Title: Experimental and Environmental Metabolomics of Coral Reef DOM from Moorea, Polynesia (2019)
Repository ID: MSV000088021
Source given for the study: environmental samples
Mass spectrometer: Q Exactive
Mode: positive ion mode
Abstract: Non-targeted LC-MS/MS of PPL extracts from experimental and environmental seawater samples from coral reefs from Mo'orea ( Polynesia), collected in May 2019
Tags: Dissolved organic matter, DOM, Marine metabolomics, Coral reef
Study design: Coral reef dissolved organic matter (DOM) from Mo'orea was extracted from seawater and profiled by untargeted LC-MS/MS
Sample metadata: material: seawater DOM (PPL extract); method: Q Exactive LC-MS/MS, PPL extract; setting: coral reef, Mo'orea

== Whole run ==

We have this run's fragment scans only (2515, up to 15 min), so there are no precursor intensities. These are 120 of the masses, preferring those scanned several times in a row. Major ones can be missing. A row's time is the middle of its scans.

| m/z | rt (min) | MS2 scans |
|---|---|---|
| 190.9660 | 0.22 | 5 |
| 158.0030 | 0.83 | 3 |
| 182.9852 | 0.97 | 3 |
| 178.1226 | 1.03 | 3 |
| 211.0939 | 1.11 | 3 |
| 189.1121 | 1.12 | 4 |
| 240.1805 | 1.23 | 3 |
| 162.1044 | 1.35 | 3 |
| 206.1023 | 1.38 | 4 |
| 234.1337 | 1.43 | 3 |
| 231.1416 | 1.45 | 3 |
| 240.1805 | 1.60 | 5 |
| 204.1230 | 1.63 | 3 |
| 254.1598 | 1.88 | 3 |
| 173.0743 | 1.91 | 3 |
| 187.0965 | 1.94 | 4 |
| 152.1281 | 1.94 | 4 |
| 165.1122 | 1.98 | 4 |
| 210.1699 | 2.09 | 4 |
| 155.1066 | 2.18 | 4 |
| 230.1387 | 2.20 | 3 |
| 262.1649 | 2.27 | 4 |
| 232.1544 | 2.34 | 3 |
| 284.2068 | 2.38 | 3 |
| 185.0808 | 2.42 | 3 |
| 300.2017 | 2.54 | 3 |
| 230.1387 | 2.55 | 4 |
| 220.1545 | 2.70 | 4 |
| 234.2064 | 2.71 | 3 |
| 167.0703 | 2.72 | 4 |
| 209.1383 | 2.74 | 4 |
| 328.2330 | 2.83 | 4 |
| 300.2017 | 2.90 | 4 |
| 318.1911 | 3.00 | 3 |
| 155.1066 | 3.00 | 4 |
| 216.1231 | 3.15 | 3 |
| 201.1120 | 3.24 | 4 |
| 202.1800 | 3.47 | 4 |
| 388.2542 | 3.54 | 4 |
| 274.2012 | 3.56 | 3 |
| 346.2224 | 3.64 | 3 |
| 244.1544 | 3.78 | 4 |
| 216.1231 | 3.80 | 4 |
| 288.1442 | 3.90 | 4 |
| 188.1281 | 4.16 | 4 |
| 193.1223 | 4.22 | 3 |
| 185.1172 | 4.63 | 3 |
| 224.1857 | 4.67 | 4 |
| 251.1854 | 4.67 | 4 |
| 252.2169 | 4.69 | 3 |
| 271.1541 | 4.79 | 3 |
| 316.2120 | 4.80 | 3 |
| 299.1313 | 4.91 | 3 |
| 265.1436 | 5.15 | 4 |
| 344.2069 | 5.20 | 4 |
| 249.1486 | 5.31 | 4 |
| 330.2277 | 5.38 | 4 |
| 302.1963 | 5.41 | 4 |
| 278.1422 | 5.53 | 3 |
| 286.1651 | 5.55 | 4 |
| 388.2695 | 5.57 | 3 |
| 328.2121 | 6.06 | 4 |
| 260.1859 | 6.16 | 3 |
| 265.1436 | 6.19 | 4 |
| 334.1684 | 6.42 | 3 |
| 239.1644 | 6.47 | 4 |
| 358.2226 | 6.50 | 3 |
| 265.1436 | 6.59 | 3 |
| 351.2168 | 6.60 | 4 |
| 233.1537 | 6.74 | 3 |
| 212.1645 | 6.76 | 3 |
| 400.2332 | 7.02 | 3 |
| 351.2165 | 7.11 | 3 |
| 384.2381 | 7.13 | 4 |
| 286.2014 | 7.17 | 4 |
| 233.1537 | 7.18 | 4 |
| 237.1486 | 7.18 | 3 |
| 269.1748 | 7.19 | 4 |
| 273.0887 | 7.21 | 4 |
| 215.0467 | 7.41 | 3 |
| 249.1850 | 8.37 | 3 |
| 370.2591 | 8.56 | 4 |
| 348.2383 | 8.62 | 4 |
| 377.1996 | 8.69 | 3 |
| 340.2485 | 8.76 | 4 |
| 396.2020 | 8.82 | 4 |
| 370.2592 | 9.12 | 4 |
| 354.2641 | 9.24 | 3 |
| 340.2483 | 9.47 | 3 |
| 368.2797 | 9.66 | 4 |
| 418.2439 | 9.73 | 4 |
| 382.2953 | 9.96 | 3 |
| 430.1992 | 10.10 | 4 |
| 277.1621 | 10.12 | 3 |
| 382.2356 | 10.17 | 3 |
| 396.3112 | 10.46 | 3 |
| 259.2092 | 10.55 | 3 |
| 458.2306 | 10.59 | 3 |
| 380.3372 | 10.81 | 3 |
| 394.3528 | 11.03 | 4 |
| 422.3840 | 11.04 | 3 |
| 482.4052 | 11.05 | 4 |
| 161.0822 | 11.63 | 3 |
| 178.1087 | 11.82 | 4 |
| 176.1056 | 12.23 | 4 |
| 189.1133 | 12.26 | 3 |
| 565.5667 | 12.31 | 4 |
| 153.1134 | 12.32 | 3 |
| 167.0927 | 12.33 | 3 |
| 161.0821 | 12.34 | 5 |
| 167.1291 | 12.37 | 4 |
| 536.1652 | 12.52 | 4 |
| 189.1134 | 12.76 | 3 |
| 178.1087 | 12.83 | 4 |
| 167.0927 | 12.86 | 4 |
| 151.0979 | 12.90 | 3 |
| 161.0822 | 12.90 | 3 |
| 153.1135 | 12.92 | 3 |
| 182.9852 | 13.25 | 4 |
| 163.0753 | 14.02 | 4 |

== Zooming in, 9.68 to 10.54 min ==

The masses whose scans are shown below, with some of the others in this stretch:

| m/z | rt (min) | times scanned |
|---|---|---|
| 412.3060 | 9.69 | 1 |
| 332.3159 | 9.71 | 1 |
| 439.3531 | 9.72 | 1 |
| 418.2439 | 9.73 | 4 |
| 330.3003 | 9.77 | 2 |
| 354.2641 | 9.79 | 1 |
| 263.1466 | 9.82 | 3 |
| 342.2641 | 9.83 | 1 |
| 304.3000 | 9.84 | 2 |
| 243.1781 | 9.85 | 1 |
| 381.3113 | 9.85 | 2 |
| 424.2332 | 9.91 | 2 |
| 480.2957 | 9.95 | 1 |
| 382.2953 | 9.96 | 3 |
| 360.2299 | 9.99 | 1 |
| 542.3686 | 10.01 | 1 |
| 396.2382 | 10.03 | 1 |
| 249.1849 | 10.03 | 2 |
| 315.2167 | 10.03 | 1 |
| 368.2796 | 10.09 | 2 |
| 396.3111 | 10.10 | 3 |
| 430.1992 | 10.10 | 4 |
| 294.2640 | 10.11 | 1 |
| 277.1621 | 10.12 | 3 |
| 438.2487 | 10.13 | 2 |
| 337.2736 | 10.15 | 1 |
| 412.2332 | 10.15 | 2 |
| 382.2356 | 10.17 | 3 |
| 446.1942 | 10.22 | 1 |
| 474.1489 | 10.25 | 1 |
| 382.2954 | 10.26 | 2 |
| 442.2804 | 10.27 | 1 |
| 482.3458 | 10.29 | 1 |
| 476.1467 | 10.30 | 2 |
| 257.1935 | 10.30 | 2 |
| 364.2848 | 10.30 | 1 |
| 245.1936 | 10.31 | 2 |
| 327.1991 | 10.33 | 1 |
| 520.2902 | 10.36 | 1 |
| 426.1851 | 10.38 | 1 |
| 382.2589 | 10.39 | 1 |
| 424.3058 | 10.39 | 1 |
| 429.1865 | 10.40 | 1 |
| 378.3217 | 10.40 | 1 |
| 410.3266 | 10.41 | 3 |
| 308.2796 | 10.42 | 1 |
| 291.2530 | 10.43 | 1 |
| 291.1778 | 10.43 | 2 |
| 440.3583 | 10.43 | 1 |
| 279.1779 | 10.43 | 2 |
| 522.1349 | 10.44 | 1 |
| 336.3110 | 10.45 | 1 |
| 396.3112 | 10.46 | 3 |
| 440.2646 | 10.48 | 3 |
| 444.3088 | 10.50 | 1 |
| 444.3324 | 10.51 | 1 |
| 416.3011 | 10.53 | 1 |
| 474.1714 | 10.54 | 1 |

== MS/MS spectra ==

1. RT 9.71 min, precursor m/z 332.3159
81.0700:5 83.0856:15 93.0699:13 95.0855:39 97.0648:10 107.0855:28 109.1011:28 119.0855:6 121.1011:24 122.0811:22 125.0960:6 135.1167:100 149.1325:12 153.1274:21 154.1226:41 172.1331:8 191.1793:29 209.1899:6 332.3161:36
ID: Best ion formula, uncertain: C19H42NO3+. A better scan would help confirm this. (p = 0.65).
Peak assignments: 332.3161 C19H42NO3+ (precursor); 172.1331 C9H18NO2+; 154.1226 C9H16NO+; 153.1274 C10H17O+; 149.1325 C11H17+; 135.1167 C10H15+; 125.0960 C8H13O+; 122.0811 C4H12NO3+; 119.0855 C9H11+; 109.1011 C8H13+; 107.0855 C8H11+; 97.0648 C6H9O+; 95.0855 C7H11+; 93.0699 C7H9+; 83.0856 C6H11+; 81.0700 C6H9+

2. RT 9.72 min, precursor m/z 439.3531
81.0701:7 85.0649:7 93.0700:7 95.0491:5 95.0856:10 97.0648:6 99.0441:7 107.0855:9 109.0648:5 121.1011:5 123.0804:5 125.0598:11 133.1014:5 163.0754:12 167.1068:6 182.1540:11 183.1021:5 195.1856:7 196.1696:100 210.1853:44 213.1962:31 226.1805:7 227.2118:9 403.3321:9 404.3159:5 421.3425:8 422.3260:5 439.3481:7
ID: Composition C25H47N2O4+; not identified further. (p = 0.94).
Peak assignments: 439.3481 C25H47N2O4+ (precursor); 422.3260 C25H44NO4+ (loss of NH3); 421.3425 C25H45N2O3+ (loss of H2O); 404.3159 C25H42NO3+ (loss of H2O + NH3); 403.3321 C25H43N2O2+ (loss of 2 H2O); 227.2118 C13H27N2O+; 226.1805 C13H24NO2+; 213.1962 C12H25N2O+; 210.1853 C13H24NO+; 196.1696 C12H22NO+; 195.1856 C12H23N2+; 183.1021 C10H15O3+; 182.1540 C11H20NO+; 167.1068 C10H15O2+; 163.0754 C10H11O2+; 125.0598 C7H9O2+; 109.0648 C7H9O+; 107.0855 C8H11+; 99.0441 C5H7O2+; 97.0648 C6H9O+; 95.0856 C7H11+; 95.0491 C6H7O+; 93.0700 C7H9+; 85.0649 C5H9O+; 81.0701 C6H9+

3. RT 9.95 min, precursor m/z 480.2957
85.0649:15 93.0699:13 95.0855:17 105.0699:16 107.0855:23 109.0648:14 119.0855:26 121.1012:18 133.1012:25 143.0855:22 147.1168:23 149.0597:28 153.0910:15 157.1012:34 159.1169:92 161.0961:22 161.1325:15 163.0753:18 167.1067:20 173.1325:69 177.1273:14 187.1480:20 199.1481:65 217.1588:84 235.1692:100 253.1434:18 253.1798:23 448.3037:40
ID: Likely formula C26H38O7 ([M+NH4]+, ion C26H42NO7+). (p = 0.97). Likely class: Prenol lipids.
Peak assignments: 253.1798 C15H25O3+; 253.1434 C14H21O4+; 235.1692 C15H23O2+; 217.1588 C15H21O+; 199.1481 C15H19+; 187.1480 C14H19+; 177.1273 C12H17O+; 173.1325 C13H17+; 167.1067 C10H15O2+; 163.0753 C10H11O2+; 161.1325 C12H17+; 161.0961 C11H13O+; 159.1169 C12H15+; 157.1012 C12H13+; 153.0910 C9H13O2+; 149.0597 C9H9O2+; 147.1168 C11H15+; 143.0855 C11H11+; 119.0855 C9H11+; 109.0648 C7H9O+; 107.0855 C8H11+; 105.0699 C8H9+; 95.0855 C7H11+; 93.0699 C7H9+; 85.0649 C5H9O+

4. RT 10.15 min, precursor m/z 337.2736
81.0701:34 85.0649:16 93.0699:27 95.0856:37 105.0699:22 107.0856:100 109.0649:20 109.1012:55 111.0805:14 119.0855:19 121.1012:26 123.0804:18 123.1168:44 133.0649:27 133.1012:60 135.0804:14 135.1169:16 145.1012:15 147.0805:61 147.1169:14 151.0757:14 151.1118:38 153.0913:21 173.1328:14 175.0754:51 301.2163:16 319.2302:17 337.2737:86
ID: Likely formula C21H36O3 ([M+H]+, ion C21H37O3+). (p = 0.84).
Chance of each structure for C21H36O3 [M+H]+: Pregnanetriol, CC(O)C1(O)CCC2C3CCC4CC(O)CCC4(C)C3CCC21C 45%; methyl 10-methoxynonadeca-11,13,16-trienoate, CCC=CCC=CC=CC(CCCCCCCCC(=O)OC)OC 3%; COCOC(C)(C)C(C)C=CC(C)C1CCC2C(=O)CCCC21C 3%; not listed 49%
Peak assignments: 337.2737 C21H37O3+ (precursor); 173.1328 C13H17+; 153.0913 C9H13O2+ (loss of C12H24O); 151.1118 C10H15O+ (loss of C11H22O2); 151.0757 C9H11O2+ (loss of C12H26O); 147.1169 C11H15+ (loss of C10H22O3); 147.0805 C10H11O+; 145.1012 C11H13+; 135.1169 C10H15+; 135.0804 C9H11O+; 133.0649 C9H9O+; 123.1168 C9H15+; 119.0855 C9H11+; 111.0805 C7H11O+; 109.1012 C8H13+; 109.0649 C7H9O+; 107.0856 C8H11+; 105.0699 C8H9+; 95.0856 C7H11+; 93.0699 C7H9+; 85.0649 C5H9O+; 81.0701 C6H9+

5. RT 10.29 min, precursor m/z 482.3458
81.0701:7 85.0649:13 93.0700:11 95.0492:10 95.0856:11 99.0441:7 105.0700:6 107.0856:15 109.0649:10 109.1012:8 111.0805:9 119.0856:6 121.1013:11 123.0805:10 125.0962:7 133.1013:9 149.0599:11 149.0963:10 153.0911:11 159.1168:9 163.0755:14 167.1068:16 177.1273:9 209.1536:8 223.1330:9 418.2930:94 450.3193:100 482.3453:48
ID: Best ion formula, uncertain: C25H49NNaO6+. Another ion of the same compound would help confirm this. (p = 0.75).
Peak assignments: 482.3453 C25H49NNaO6+ (precursor); 450.3193 C24H45NNaO5+ (loss of CH4O); 223.1330 C13H19O3+; 209.1536 C13H21O2+; 177.1273 C12H17O+; 167.1068 C10H15O2+; 163.0755 C10H11O2+; 159.1168 C12H15+; 153.0911 C9H13O2+; 149.0963 C10H13O+; 149.0599 C9H9O2+; 125.0962 C8H13O+; 119.0856 C9H11+; 111.0805 C7H11O+; 109.1012 C8H13+; 109.0649 C7H9O+; 107.0856 C8H11+; 105.0700 C8H9+; 99.0441 C5H7O2+; 95.0856 C7H11+; 95.0492 C6H7O+; 93.0700 C7H9+; 85.0649 C5H9O+; 81.0701 C6H9+

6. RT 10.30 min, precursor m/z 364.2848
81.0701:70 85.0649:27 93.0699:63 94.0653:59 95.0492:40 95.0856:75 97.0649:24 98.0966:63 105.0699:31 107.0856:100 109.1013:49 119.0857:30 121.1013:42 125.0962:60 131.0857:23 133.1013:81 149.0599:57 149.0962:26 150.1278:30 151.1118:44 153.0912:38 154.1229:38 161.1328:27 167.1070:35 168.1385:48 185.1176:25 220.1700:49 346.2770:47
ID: Composition C22H38NO3+; not identified further. (p = 0.99).
Peak assignments: 220.1700 C14H22NO+ (loss of C8H16O2); 185.1176 C10H17O3+ (loss of C12H21N); 168.1385 C10H18NO+ (loss of C12H20O2); 167.1070 C10H15O2+ (loss of C12H23NO); 161.1328 C12H17+; 154.1229 C9H16NO+; 153.0912 C9H13O2+; 151.1118 C10H15O+; 150.1278 C10H16N+; 149.0962 C10H13O+; 149.0599 C9H9O2+; 131.0857 C10H11+; 125.0962 C8H13O+; 119.0857 C9H11+; 109.1013 C8H13+; 107.0856 C8H11+; 105.0699 C8H9+; 98.0966 C6H12N+; 97.0649 C6H9O+; 95.0856 C7H11+; 95.0492 C6H7O+; 94.0653 C6H8N+; 93.0699 C7H9+; 85.0649 C5H9O+; 81.0701 C6H9+

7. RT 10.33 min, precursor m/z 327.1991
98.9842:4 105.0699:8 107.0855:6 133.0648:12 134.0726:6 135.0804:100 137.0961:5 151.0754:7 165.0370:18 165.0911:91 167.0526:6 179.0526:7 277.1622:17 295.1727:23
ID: Likely formula C18H30O3S ([M+H]+, ion C18H31O3S+). (p = 0.88).
Peak assignments: 295.1727 C17H27O2S+ (loss of CH4O); 277.1622 C17H25OS+; 179.0526 C10H11OS+; 167.0526 C9H11OS+ (loss of C9H20O2); 165.0911 C10H13O2+ (loss of C8H18OS); 165.0370 C9H9OS+; 151.0754 C9H11O2+ (loss of C9H20OS); 137.0961 C9H13O+ (loss of C9H18O2S); 135.0804 C9H11O+ (loss of C9H20O2S); 133.0648 C9H9O+; 107.0855 C8H11+; 105.0699 C8H9+

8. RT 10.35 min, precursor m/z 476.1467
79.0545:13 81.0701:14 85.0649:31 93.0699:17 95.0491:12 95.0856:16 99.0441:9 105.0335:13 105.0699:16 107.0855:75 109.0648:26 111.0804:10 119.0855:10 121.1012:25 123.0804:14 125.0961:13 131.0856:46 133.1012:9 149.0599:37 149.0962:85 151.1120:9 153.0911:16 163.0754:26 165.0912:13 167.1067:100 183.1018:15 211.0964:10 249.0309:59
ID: By mass alone: 167.1067 C10H15O2+, 165.0912 C10H13O2+, 153.0911 C9H13O2+, 151.1120 C10H15O+, 149.0962 C10H13O+, 131.0856 C10H11+, 125.0961 C8H13O+, 119.0855 C9H11+, 111.0804 C7H11O+, 109.0648 C7H9O+, 107.0855 C8H11+, 105.0699 C8H9+, 99.0441 C5H7O2+, 95.0856 C7H11+, 95.0491 C6H7O+, 93.0699 C7H9+, 85.0649 C5H9O+, 81.0701 C6H9+, 79.0545 C6H7+. Ranked ion formulas (unconfirmed): C23H27NO8P+, score 0.31. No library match.

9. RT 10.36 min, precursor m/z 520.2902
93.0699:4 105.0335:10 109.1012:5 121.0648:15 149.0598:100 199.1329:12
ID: Best ion formula, uncertain: C28H42NO8+. (p = 0.63).
Peak assignments: 199.1329 C11H19O3+; 149.0598 C9H9O2+; 121.0648 C8H9O+; 109.1012 C8H13+; 105.0335 C7H5O+; 93.0699 C7H9+

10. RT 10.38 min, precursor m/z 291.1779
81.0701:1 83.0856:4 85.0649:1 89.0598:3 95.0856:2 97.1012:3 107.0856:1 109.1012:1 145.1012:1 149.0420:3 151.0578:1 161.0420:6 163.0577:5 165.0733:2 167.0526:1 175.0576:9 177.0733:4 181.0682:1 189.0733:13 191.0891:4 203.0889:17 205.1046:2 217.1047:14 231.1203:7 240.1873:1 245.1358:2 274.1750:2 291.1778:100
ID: Best ion formula, uncertain: C18H27OS+. (p = 0.90).
Peak assignments: 291.1778 C18H27OS+ (precursor); 274.1750 C18H26S+•; 245.1358 C16H21S+ (loss of C2H6O); 231.1203 C15H19S+ (loss of C3H8O); 217.1047 C14H17S+ (loss of C4H10O); 205.1046 C13H17S+ (loss of C5H10O); 203.0889 C13H15S+ (loss of C5H12O); 191.0891 C12H15S+ (loss of C6H12O); 189.0733 C12H13S+ (loss of C6H14O); 181.0682 C10H13OS+ (loss of C8H14); 177.0733 C11H13S+ (loss of C7H14O); 175.0576 C11H11S+ (loss of C7H16O); 167.0526 C9H11OS+ (loss of C9H16); 165.0733 C10H13S+ (loss of C8H14O); 163.0577 C10H11S+ (loss of C8H16O); 161.0420 C10H9S+ (loss of C8H18O); 151.0578 C9H11S+ (loss of C9H16O); 149.0420 C9H9S+ (loss of C9H18O); 145.1012 C11H13+ (loss of C7H14OS); 109.1012 C8H13+ (loss of C10H14OS); 107.0856 C8H11+ (loss of C10H16OS); 97.1012 C7H13+ (loss of C11H14OS); 95.0856 C7H11+ (loss of C11H16OS); 85.0649 C5H9O+; 83.0856 C6H11+; 81.0701 C6H9+

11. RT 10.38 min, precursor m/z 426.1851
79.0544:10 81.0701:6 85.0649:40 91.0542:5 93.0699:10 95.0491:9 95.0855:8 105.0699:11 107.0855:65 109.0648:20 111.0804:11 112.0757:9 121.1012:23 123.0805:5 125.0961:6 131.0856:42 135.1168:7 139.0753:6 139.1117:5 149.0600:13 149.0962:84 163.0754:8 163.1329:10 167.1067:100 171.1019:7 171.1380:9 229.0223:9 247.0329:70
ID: Likely formula C18H33BrO5 ([M+NH4]+, ion C18H37BrNO5+). (p = 0.75).
Peak assignments: 229.0223 C10H14BrO+; 171.1380 C10H19O2+; 171.1019 C9H15O3+; 167.1067 C10H15O2+; 163.1329 C8H19O3+; 163.0754 C10H11O2+; 149.0962 C10H13O+; 149.0600 C9H9O2+; 139.1117 C9H15O+; 139.0753 C8H11O2+; 135.1168 C10H15+; 131.0856 C10H11+; 125.0961 C8H13O+; 111.0804 C7H11O+; 109.0648 C7H9O+; 107.0855 C8H11+; 105.0699 C8H9+; 95.0855 C7H11+; 95.0491 C6H7O+; 93.0699 C7H9+; 91.0542 C7H7+; 85.0649 C5H9O+; 81.0701 C6H9+; 79.0544 C6H7+

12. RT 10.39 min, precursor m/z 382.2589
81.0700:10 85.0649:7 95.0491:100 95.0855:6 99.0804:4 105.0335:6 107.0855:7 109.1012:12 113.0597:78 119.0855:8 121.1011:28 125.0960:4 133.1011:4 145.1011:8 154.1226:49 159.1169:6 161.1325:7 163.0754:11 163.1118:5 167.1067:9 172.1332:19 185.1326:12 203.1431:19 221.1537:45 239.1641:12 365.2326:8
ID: Best ion formula, uncertain: C21H36NO5+. (p = 0.86).
Peak assignments: 365.2326 C21H33O5+ (loss of NH3); 239.1641 C14H23O3+ (loss of C7H13NO2); 221.1537 C14H21O2+ (loss of C7H15NO3); 203.1431 C14H19O+ (loss of C7H17NO4); 185.1326 C14H17+; 172.1332 C9H18NO2+; 167.1067 C10H15O2+; 163.1118 C11H15O+; 163.0754 C10H11O2+; 161.1325 C12H17+; 159.1169 C12H15+; 154.1226 C9H16NO+; 145.1011 C11H13+; 125.0960 C8H13O+; 119.0855 C9H11+; 113.0597 C6H9O2+; 109.1012 C8H13+; 107.0855 C8H11+; 105.0335 C7H5O+; 99.0804 C6H11O+; 95.0855 C7H11+; 95.0491 C6H7O+; 85.0649 C5H9O+; 81.0700 C6H9+

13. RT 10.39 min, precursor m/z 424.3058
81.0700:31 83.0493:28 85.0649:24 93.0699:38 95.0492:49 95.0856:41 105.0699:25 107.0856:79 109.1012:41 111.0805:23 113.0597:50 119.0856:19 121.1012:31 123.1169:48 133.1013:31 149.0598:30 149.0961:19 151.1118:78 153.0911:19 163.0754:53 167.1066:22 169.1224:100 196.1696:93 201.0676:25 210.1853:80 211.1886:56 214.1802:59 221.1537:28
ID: Composition C24H42NO5+; not identified further. (p = 0.98).
Peak assignments: 221.1537 C14H21O2+; 214.1802 C12H24NO2+; 210.1853 C13H24NO+; 196.1696 C12H22NO+; 169.1224 C10H17O2+; 167.1066 C10H15O2+; 163.0754 C10H11O2+; 153.0911 C9H13O2+; 151.1118 C10H15O+; 149.0961 C10H13O+; 149.0598 C9H9O2+; 123.1169 C9H15+; 119.0856 C9H11+; 113.0597 C6H9O2+; 111.0805 C7H11O+; 109.1012 C8H13+; 107.0856 C8H11+; 105.0699 C8H9+; 95.0856 C7H11+; 95.0492 C6H7O+; 93.0699 C7H9+; 85.0649 C5H9O+; 83.0493 C5H7O+; 81.0700 C6H9+

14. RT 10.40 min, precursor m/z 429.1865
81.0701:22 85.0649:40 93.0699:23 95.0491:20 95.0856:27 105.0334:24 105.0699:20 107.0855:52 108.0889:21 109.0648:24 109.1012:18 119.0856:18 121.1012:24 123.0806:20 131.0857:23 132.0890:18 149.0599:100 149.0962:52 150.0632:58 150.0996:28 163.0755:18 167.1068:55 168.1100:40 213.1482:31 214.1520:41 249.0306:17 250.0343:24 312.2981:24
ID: By mass alone: 167.1068 C10H15O2+, 149.0962 C10H13O+, 131.0857 C10H11+, 119.0856 C9H11+, 109.1012 C8H13+, 109.0648 C7H9O+, 107.0855 C8H11+, 105.0699 C8H9+, 95.0856 C7H11+, 95.0491 C6H7O+, 93.0699 C7H9+, 85.0649 C5H9O+, 81.0701 C6H9+. Ranked ion formulas (unconfirmed): C19H29N2O9+, score 0.25. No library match.

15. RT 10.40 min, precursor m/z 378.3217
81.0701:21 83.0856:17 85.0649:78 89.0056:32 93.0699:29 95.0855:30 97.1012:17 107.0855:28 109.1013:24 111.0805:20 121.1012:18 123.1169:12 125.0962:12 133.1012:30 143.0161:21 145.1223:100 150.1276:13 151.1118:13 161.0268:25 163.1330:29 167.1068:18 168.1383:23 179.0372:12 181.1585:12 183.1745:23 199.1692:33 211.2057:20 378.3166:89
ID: Ranked ion formulas (unconfirmed): C20H44NO5+, score 0.58. If C20H44NO5+: fragments: 199.1692 C12H23O2+, 183.1745 C12H23O+, 181.1585 C12H21O+, 168.1383 C10H18NO+, 167.1068 C10H15O2+, 163.1330 C8H19O3+, 151.1118 C10H15O+, 150.1276 C10H16N+, 145.1223 C8H17O2+, 125.0962 C8H13O+, 123.1169 C9H15+, 111.0805 C7H11O+, 109.1013 C8H13+, 107.0855 C8H11+, 97.1012 C7H13+, 95.0855 C7H11+, 93.0699 C7H9+, 85.0649 C5H9O+, 83.0856 C6H11+, 81.0701 C6H9+. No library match.

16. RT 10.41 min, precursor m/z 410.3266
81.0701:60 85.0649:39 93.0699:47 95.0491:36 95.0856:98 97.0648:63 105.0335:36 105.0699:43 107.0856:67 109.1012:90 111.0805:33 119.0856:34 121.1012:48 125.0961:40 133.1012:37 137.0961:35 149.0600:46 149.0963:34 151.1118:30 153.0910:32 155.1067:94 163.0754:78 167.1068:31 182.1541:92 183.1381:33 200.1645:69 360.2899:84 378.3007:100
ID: Composition C24H44NO4+; not identified further. (p = 0.99).
Peak assignments: 378.3007 C23H40NO3+ (loss of CH4O); 360.2899 C23H38NO2+; 200.1645 C11H22NO2+; 183.1381 C11H19O2+; 182.1541 C11H20NO+; 167.1068 C10H15O2+; 163.0754 C10H11O2+; 155.1067 C9H15O2+; 153.0910 C9H13O2+; 151.1118 C10H15O+; 149.0963 C10H13O+; 149.0600 C9H9O2+; 137.0961 C9H13O+; 125.0961 C8H13O+; 119.0856 C9H11+; 111.0805 C7H11O+; 109.1012 C8H13+; 107.0856 C8H11+; 105.0699 C8H9+; 105.0335 C7H5O+; 97.0648 C6H9O+; 95.0856 C7H11+; 95.0491 C6H7O+; 93.0699 C7H9+; 85.0649 C5H9O+; 81.0701 C6H9+

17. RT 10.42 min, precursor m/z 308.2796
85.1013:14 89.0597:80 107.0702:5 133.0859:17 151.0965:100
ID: [M+NH4]+ of C16H34O4; a weak lead is 2-[2-(2-decoxyethoxy)ethoxy]ethanol, CCCCCCCCCCOCCOCCOCCO or something close to it. (p = 0.56). Likely class: Organooxygen compounds.
Peak assignments: 151.0965 C6H15O4+ (loss of C10H23N); 107.0702 C4H11O3+; 85.1013 C6H13+

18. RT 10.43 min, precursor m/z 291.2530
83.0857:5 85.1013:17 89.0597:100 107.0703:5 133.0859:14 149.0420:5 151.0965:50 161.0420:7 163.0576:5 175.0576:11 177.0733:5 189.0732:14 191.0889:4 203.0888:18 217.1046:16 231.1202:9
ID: Appears at about the same time as scan 17, and together they fit one molecule, C16H34O4, as [M+NH4]+ there and [M+H]+ here. [M+H]+ of C16H34O4; a weak lead is 2-[2-(2-decoxyethoxy)ethoxy]ethanol, CCCCCCCCCCOCCOCCOCCO or something close to it. (p = 0.55). Likely class: Organooxygen compounds.
Peak assignments: 151.0965 C6H15O4+ (loss of C10H20); 107.0703 C4H11O3+ (loss of C12H24O); 85.1013 C6H13+; 83.0857 C6H11+

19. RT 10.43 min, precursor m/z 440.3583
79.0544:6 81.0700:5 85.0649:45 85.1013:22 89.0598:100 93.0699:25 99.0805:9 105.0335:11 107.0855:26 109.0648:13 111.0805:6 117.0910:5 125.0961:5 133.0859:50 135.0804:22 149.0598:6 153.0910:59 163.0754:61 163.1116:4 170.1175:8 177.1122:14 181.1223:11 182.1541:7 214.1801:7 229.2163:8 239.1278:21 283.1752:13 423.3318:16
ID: [M+NH4]+ of C22H46O7; a weak lead is CCCCCCCCCCOCCOCCOCCOCCOCCOCCO or something close to it. (p = 0.51). Likely class: Organooxygen compounds.
Chance of each structure for C22H46O7 [M+NH4]+: CCCCCCCCCCOCCOCCOCCOCCOCCOCCO 16%; not listed 84%
Peak assignments: 423.3318 C22H47O7+ (loss of NH3); 283.1752 C12H27O7+ (loss of C10H23N); 229.2163 C14H29O2+; 214.1801 C12H24NO2+; 182.1541 C11H20NO+; 181.1223 C11H17O2+; 177.1122 C8H17O4+; 170.1175 C9H16NO2+; 163.1116 C11H15O+; 163.0754 C10H11O2+; 153.0910 C9H13O2+; 149.0598 C9H9O2+; 135.0804 C9H11O+; 125.0961 C8H13O+; 117.0910 C6H13O2+; 111.0805 C7H11O+; 109.0648 C7H9O+; 107.0855 C8H11+; 105.0335 C7H5O+; 99.0805 C6H11O+; 93.0699 C7H9+; 89.0598 C4H9O2+; 85.1013 C6H13+; 85.0649 C5H9O+; 81.0700 C6H9+; 79.0544 C6H7+

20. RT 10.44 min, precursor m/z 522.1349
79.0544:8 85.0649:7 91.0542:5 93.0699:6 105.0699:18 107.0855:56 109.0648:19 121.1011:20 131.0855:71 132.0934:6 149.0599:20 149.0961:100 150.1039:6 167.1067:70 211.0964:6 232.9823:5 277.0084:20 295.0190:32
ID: By mass alone: 149.0961 C10H13O+, 131.0855 C10H11+, 109.0648 C7H9O+, 107.0855 C8H11+, 105.0699 C8H9+, 93.0699 C7H9+, 91.0542 C7H7+, 85.0649 C5H9O+, 79.0544 C6H7+. Ranked ion formulas (unconfirmed): C18H30NNaO13P+, score 0.22. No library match.

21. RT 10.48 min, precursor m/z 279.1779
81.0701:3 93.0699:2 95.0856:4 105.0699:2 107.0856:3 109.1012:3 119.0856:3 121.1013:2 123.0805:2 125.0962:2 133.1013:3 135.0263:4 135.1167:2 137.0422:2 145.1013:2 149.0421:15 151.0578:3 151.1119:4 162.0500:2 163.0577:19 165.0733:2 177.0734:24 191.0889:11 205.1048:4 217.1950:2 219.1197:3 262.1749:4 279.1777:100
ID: Best ion formula, uncertain: C17H27OS+. (p = 0.81).
Peak assignments: 279.1777 C17H27OS+ (precursor); 262.1749 C17H26S+•; 219.1197 C14H19S+ (loss of C3H8O); 217.1950 C16H25+ (loss of CH2OS); 205.1048 C13H17S+ (loss of C4H10O); 191.0889 C12H15S+ (loss of C5H12O); 177.0734 C11H13S+ (loss of C6H14O); 165.0733 C10H13S+ (loss of C7H14O); 163.0577 C10H11S+ (loss of C7H16O); 151.1119 C10H15O+ (loss of C7H12S); 151.0578 C9H11S+ (loss of C8H16O); 149.0421 C9H9S+ (loss of C8H18O); 145.1013 C11H13+ (loss of C6H14OS); 137.0422 C8H9S+ (loss of C9H18O); 135.1167 C10H15+ (loss of C7H12OS); 135.0263 C8H7S+ (loss of C9H20O); 125.0962 C8H13O+ (loss of C9H14S); 119.0856 C9H11+ (loss of C8H16OS); 109.1012 C8H13+ (loss of C9H14OS); 107.0856 C8H11+ (loss of C9H16OS); 105.0699 C8H9+ (loss of C9H18OS); 95.0856 C7H11+ (loss of C10H16OS); 93.0699 C7H9+ (loss of C10H18OS); 81.0701 C6H9+ (loss of C11H18OS)

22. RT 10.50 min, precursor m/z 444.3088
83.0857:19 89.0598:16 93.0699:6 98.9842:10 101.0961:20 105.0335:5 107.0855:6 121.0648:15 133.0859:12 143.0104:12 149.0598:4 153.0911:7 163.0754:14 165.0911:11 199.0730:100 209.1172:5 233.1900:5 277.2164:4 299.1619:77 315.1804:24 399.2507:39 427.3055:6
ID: Best ion formula, uncertain: C20H47NO7P+. A better scan would help confirm this. (p = 0.83).
Peak assignments: 399.2507 C18H40O7P+ (loss of C2H7N); 299.1619 C12H28O6P+ (loss of C8H19NO); 277.2164 C18H29O2+; 233.1900 C16H25O+; 209.1172 C12H17O3+; 199.0730 C6H16O5P+; 165.0911 C10H13O2+; 163.0754 C10H11O2+; 153.0911 C9H13O2+; 149.0598 C9H9O2+; 143.0104 C2H8O5P+; 121.0648 C8H9O+; 107.0855 C8H11+; 105.0335 C7H5O+; 101.0961 C6H13O+; 98.9842 H4O4P+; 93.0699 C7H9+; 89.0598 C4H9O2+; 83.0857 C6H11+

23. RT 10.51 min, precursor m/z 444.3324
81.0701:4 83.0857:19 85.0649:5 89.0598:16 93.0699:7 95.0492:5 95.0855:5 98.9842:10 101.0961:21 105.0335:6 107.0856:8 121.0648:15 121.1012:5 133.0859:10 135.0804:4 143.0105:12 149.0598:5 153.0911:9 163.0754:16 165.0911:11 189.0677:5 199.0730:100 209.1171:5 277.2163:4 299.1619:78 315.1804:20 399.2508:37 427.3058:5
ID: Likely formula C24H42O6 ([M+NH4]+, ion C24H46NO6+). Much of the strong signal is not assigned to this ion.

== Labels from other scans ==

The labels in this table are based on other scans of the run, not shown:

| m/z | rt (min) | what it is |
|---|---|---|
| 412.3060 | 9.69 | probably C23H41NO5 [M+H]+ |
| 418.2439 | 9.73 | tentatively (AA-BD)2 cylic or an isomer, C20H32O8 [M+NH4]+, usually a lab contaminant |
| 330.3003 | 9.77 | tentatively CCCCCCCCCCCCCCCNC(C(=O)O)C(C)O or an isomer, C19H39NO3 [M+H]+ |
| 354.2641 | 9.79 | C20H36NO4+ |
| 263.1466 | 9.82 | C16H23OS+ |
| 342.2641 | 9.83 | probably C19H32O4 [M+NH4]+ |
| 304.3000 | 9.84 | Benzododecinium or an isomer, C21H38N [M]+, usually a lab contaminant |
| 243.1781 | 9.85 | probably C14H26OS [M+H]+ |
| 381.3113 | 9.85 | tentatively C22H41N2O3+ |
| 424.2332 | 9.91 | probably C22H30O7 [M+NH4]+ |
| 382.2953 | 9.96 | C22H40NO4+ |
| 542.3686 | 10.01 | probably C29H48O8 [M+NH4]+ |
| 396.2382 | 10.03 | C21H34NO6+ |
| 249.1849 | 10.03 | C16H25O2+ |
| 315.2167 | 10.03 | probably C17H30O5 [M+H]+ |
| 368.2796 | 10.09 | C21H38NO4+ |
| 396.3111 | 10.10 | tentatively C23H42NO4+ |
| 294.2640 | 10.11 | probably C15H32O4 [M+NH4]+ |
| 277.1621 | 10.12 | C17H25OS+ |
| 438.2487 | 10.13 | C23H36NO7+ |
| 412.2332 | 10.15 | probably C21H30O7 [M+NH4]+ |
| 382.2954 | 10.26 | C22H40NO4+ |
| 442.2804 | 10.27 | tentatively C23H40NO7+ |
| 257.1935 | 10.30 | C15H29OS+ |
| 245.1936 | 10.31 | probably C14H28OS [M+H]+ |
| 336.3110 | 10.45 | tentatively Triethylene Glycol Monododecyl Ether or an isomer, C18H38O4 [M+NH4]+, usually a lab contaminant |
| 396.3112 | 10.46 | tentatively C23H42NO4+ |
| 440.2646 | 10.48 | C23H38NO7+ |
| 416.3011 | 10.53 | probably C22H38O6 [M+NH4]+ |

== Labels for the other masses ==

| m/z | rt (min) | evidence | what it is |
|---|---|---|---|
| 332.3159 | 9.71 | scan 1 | tentatively C19H42NO3+ |
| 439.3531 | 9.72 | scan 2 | C25H47N2O4+ |
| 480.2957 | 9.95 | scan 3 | probably C26H38O7 [M+NH4]+ |
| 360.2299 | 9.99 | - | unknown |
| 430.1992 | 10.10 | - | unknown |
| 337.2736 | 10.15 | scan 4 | probably C21H36O3 [M+H]+ |
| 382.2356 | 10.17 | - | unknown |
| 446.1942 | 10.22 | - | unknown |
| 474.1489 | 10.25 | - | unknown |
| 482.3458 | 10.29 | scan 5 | tentatively C25H49NNaO6+ |
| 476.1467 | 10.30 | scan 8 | unknown |
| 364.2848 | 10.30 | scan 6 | C22H38NO3+ |
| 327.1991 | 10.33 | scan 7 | probably C18H30O3S [M+H]+ |
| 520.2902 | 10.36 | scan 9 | tentatively C28H42NO8+ |
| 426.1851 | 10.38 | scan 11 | probably C18H33BrO5 [M+NH4]+ |
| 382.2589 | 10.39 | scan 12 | tentatively C21H36NO5+ |
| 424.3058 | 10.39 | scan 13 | C24H42NO5+ |
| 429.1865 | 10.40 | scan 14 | unknown |
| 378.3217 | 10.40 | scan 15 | unknown |
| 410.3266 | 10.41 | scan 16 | C24H44NO4+ |
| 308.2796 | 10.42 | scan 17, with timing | probably [M+NH4]+ of the molecule that gives 291.2530 (tentatively 2-[2-(2-decoxyethoxy)ethoxy]ethanol or an isomer), usually a lab contaminant |
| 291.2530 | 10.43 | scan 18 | tentatively 2-[2-(2-decoxyethoxy)ethoxy]ethanol or an isomer, C16H34O4 [M+H]+, usually a lab contaminant |
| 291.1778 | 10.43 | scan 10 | tentatively C18H27OS+ |
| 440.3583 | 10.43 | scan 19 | tentatively CCCCCCCCCCOCCOCCOCCOCCOCCOCCO or an isomer, C22H46O7 [M+NH4]+, usually a lab contaminant |
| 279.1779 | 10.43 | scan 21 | tentatively C17H27OS+ |
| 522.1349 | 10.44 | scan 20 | unknown |
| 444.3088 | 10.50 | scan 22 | tentatively C20H47NO7P+ |
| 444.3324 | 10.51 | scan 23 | probably C24H42O6 [M+NH4]+ (the spectrum may be mixed) |
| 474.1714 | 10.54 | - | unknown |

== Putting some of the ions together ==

- At 10.43 min, 2 masses probably come from one molecule, tentatively 2-[2-(2-decoxyethoxy)ethoxy]ethanol or an isomer (C16H34O4), usually a lab contaminant: 291.2530 [M+H]+ and 308.2796 [M+NH4]+.